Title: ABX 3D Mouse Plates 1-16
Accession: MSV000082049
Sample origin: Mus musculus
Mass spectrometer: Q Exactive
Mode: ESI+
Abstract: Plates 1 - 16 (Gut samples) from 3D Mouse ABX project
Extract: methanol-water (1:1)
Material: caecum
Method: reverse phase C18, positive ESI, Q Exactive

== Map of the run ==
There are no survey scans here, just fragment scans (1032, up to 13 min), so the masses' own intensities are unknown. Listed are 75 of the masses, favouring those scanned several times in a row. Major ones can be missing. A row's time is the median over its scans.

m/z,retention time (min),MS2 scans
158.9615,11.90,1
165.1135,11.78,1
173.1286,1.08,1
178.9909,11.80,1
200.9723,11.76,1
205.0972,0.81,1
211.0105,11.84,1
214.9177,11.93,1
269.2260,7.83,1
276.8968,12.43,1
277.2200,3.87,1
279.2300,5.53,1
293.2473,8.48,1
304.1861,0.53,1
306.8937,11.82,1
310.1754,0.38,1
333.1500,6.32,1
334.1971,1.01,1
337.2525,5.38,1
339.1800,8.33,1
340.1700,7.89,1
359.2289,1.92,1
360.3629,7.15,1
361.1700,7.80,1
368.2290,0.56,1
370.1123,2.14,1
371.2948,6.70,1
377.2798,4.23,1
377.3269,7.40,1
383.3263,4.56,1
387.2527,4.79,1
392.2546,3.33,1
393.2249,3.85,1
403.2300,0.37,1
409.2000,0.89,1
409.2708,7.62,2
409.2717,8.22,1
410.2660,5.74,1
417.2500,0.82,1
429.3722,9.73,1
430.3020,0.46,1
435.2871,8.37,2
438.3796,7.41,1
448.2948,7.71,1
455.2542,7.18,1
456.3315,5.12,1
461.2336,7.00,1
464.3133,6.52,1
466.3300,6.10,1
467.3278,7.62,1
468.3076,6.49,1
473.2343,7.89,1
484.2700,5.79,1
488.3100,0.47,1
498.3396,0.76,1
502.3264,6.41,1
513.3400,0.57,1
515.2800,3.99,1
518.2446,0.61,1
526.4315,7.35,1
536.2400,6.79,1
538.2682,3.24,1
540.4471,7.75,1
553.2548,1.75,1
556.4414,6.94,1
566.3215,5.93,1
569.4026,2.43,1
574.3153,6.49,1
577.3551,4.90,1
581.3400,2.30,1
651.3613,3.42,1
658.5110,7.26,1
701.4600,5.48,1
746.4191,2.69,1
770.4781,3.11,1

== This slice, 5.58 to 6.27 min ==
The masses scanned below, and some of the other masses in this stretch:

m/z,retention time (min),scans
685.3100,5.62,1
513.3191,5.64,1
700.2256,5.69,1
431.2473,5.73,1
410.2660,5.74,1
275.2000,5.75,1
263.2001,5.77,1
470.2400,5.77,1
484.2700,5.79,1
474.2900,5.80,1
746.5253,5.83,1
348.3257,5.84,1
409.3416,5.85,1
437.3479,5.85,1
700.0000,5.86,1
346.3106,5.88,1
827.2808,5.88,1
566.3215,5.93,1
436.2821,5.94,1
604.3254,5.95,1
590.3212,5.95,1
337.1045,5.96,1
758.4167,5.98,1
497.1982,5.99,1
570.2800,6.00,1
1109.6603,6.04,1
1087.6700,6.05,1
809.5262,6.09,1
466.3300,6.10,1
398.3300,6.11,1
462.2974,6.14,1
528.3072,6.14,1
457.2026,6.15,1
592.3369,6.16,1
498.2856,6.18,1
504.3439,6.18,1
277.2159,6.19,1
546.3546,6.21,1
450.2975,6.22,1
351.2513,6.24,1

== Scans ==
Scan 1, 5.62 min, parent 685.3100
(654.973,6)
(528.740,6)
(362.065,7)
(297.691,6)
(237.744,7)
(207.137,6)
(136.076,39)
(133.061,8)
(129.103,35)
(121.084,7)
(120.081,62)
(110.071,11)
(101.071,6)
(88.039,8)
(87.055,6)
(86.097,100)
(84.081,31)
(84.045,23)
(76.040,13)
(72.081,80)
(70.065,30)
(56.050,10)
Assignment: Fragments with one fitting formula: 136.076 C8H10NO+, 129.103 C6H13N2O+, 120.081 C8H10N+, 110.071 C5H8N3+, 101.071 C4H9N2O+, 88.039 C3H6NO2+, 87.055 C3H7N2O+, 86.097 C5H12N+, 84.081 C5H10N+, 84.045 C4H6NO+, 76.040 C2H6NO2+, 72.081 C4H10N+, 70.065 C4H8N+, 56.050 C3H6N+. No formula scored well. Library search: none.

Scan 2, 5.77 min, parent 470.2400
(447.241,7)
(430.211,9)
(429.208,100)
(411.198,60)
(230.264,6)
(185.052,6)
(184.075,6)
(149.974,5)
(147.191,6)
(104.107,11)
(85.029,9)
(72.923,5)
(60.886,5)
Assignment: Fragments with one fitting formula: 104.107 C5H14NO+, 85.029 C4H5O2+. No formula scored well. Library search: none.

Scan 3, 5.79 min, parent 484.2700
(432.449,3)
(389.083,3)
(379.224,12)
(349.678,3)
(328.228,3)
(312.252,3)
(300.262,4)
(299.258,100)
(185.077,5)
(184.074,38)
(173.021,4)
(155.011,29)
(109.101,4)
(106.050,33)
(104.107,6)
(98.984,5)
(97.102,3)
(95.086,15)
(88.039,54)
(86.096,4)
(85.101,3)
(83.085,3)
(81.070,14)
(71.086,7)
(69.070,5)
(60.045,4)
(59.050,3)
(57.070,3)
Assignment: Fragments with one fitting formula: 106.050 C3H8NO3+, 104.107 C5H14NO+, 95.086 C7H11+, 88.039 C3H6NO2+, 81.070 C6H9+, 71.086 C5H11+. Candidate ion formulas, none certain: C23H43NNaO6S+ 0.08. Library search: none.

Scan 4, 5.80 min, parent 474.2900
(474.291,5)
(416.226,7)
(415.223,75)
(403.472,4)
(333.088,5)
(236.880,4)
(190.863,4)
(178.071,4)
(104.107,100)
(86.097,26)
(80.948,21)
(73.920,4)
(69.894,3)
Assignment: Fragments with one fitting formula: 104.107 C5H14NO+, 86.097 C5H12N+. No formula scored well. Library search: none.

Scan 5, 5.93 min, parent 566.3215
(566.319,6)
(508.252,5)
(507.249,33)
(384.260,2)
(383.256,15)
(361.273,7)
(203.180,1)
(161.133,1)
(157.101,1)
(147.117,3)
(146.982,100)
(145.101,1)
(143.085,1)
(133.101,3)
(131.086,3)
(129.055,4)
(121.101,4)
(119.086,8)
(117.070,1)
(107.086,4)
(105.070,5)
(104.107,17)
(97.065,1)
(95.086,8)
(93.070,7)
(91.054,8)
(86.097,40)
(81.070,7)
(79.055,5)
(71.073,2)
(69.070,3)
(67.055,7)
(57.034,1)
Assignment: Ion C28H50NNaO7P+, likely [M+Na]+ of C28H50NO7P; structure open. Confidence 0.98. Class: Glycerophospholipids.
Assigned peaks: 566.319 C28H50NNaO7P+ (precursor); 507.249 C25H41NaO7P+ (C3H9N lost); 146.982 C2H5NaO4P+; 119.086 C9H11+; 105.070 C8H9+; 104.107 C5H14NO+; 95.086 C7H11+; 93.070 C7H9+; 91.054 C7H7+; 86.097 C5H12N+; 81.070 C6H9+; 79.055 C6H7+; 67.055 C5H7+

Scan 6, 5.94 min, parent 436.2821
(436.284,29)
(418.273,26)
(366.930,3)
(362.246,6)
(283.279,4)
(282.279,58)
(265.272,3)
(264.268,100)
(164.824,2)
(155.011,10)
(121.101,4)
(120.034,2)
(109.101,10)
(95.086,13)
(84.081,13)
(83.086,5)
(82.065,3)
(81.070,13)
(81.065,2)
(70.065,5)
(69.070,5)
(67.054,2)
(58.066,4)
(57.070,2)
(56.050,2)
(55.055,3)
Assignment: Probably LPE O-16:2, C21H42NO6P, as [M+H]+. Confidence 0.74.
Assigned peaks: 436.284 C21H43NO6P+ (precursor); 418.273 C21H41NO5P+ (H2O lost); 362.246 C18H37NO4P+ (C3H6O2 lost); 282.279 C18H36NO+; 264.268 C18H34N+; 155.011 C3H8O5P+; 109.101 C8H13+; 95.086 C7H11+; 84.081 C5H10N+; 83.086 C6H11+; 81.070 C6H9+; 70.065 C4H8N+; 69.070 C5H9+

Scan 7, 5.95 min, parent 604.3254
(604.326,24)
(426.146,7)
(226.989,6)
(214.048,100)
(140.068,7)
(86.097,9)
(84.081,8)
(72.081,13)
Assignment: Ion C34H47NNaO7+, likely [M+Na]+ of C34H47NO7; structure open. Confidence 0.79.
Assigned peaks: 604.326 C34H47NNaO7+ (precursor); 214.048 C10H9NNaO3+; 140.068 C5H11NNaO2+; 86.097 C5H12N+; 84.081 C5H10N+; 72.081 C4H10N+
Ranked candidates for C34H47NO7 [M+Na]+: 17% CC(CCC(=O)O)C1CCC2C3C(O)CC4CC(OC(=O)CC5C(=O)Nc6ccccc65)CCC4(C)C3CC(O)C12C (in silico); 83% not listed

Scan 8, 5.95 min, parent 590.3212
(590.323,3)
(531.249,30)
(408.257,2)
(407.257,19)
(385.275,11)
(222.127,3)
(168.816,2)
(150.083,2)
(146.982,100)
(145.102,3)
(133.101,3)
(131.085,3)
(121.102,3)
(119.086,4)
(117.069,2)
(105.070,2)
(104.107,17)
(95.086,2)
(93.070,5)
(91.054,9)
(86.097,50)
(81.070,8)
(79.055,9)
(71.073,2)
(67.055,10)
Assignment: A weak lead: LPC 22:6, C30H50NO7P, [M+Na]+. Confidence 0.60.
Assigned peaks: 590.323 C30H50NNaO7P+ (precursor); 531.249 C27H41NaO7P+ (C3H9N lost); 385.275 C25H37O3+; 146.982 C2H5NaO4P+; 119.086 C9H11+; 104.107 C5H14NO+; 93.070 C7H9+; 91.054 C7H7+; 86.097 C5H12N+; 81.070 C6H9+; 79.055 C6H7+; 67.055 C5H7+

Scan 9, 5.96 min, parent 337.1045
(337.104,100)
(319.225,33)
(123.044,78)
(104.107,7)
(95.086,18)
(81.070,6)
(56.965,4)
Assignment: Tentative composition C18H18NaO5+. A better scan would help confirm this. Confidence 0.76.
Assigned peaks: 337.104 C18H18NaO5+ (precursor); 123.044 C7H7O2+; 95.086 C7H11+; 81.070 C6H9+

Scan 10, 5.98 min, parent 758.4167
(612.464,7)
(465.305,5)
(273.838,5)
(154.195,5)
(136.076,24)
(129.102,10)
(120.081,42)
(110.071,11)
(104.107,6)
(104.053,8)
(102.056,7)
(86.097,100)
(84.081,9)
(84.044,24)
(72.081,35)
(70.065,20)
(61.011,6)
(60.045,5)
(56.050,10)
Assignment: Fragments with one fitting formula: 136.076 C8H10NO+, 129.102 C6H13N2O+, 120.081 C8H10N+, 110.071 C5H8N3+, 104.107 C5H14NO+, 86.097 C5H12N+, 84.081 C5H10N+, 84.044 C4H6NO+, 72.081 C4H10N+, 70.065 C4H8N+, 56.050 C3H6N+. No formula scored well. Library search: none.

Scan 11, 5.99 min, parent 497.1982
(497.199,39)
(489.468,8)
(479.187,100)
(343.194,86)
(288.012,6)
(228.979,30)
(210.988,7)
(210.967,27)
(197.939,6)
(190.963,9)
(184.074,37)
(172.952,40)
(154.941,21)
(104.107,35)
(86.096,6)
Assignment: Fragments with one fitting formula: 104.107 C5H14NO+, 86.096 C5H12N+. No formula scored well. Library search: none.

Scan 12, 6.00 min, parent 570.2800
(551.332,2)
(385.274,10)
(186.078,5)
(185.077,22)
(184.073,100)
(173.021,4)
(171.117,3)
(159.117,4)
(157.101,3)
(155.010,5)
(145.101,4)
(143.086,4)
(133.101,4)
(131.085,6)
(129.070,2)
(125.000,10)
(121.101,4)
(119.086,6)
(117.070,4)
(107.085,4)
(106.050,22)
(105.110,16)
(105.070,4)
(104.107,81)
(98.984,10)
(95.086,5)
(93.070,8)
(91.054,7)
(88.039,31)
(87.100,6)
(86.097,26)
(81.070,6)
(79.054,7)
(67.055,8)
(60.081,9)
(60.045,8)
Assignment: A weak lead: LPS 22:6, C28H44NO9P, [M+H]+. A better scan would help confirm this. Confidence 0.62.
Assigned peaks: 385.274 C25H37O3+; 184.073 C5H15NO4P+; 173.021 C3H10O6P+; 155.010 C3H8O5P+; 131.085 C10H11+; 125.000 C2H6O4P+; 121.101 C9H13+; 119.086 C9H11+; 106.050 C3H8NO3+; 105.070 C8H9+; 104.107 C5H14NO+; 98.984 H4O4P+; 95.086 C7H11+; 93.070 C7H9+; 91.054 C7H7+; 88.039 C3H6NO2+; 86.097 C5H12N+; 81.070 C6H9+; 79.054 C6H7+; 67.055 C5H7+; 60.081 C3H10N+; 60.045 C2H6NO+

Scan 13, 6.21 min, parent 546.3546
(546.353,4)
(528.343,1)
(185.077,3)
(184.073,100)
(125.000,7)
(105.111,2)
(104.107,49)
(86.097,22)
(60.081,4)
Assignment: LPC 20:3, C28H52NO7P, [M+H]+; lysophosphatidylcholine by its class-specific fragments. The chain is known only by its carbons and double bonds.
Assigned peaks: 546.353 C28H53NO7P+ (precursor); 184.073 C5H15NO4P+; 125.000 C2H6O4P+; 104.107 C5H14NO+; 86.097 C5H12N+; 60.081 C3H10N+

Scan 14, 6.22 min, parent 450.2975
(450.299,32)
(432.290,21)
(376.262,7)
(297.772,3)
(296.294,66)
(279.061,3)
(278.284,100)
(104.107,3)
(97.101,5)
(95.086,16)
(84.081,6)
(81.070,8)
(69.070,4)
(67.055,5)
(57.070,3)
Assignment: Level 3: related to LPE O-16:1, with +C (+12.0000 Da). Ion C22H45NO6P+, neutral C22H44NO6P. The link is tentative.
Assigned peaks: 450.299 C22H45NO6P+ (precursor); 376.262 C19H39NO4P+ (C3H6O2 lost); 296.294 C19H38NO+; 278.284 C19H36N+; 97.101 C7H13+; 95.086 C7H11+; 84.081 C5H10N+; 81.070 C6H9+

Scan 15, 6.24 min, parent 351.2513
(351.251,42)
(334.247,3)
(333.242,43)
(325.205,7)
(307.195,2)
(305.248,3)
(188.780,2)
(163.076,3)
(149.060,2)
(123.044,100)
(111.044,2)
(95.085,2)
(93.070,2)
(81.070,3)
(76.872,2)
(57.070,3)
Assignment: Formula only (level 4): ion C21H35O4+; adduct uncertain.
Assigned peaks: 351.251 C21H35O4+ (precursor); 333.242 C21H33O3+ (H2O lost); 123.044 C7H7O2+

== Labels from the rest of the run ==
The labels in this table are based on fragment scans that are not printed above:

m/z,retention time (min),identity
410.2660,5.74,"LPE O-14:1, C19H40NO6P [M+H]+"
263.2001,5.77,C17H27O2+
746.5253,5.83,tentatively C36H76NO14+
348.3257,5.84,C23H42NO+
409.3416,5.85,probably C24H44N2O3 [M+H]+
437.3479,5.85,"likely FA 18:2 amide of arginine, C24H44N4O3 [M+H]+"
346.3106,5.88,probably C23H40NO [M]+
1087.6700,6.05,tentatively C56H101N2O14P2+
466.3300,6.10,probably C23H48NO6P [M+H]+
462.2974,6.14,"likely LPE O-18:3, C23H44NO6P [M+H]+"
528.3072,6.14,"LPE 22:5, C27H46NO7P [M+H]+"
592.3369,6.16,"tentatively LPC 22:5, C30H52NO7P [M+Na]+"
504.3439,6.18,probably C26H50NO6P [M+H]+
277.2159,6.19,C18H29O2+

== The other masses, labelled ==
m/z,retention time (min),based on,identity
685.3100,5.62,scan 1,unassigned
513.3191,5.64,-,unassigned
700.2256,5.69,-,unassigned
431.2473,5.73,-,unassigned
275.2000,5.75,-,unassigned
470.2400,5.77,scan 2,unassigned
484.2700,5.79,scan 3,unassigned
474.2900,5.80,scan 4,unassigned
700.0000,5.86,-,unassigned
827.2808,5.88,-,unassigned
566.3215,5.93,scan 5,probably C28H50NO7P [M+Na]+
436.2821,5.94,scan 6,"likely LPE O-16:2, C21H42NO6P [M+H]+"
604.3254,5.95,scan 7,probably C34H47NO7 [M+Na]+
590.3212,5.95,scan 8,"tentatively LPC 22:6, C30H50NO7P [M+Na]+"
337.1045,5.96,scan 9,tentatively C18H18NaO5+
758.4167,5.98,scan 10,unassigned
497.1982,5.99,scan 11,unassigned
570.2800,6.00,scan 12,"tentatively LPS 22:6, C28H44NO9P [M+H]+"
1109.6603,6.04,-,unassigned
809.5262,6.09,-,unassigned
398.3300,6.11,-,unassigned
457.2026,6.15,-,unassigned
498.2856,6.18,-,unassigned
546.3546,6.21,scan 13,"LPC 20:3, C28H52NO7P [M+H]+"
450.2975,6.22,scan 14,C22H45NO6P+
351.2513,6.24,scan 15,C21H35O4+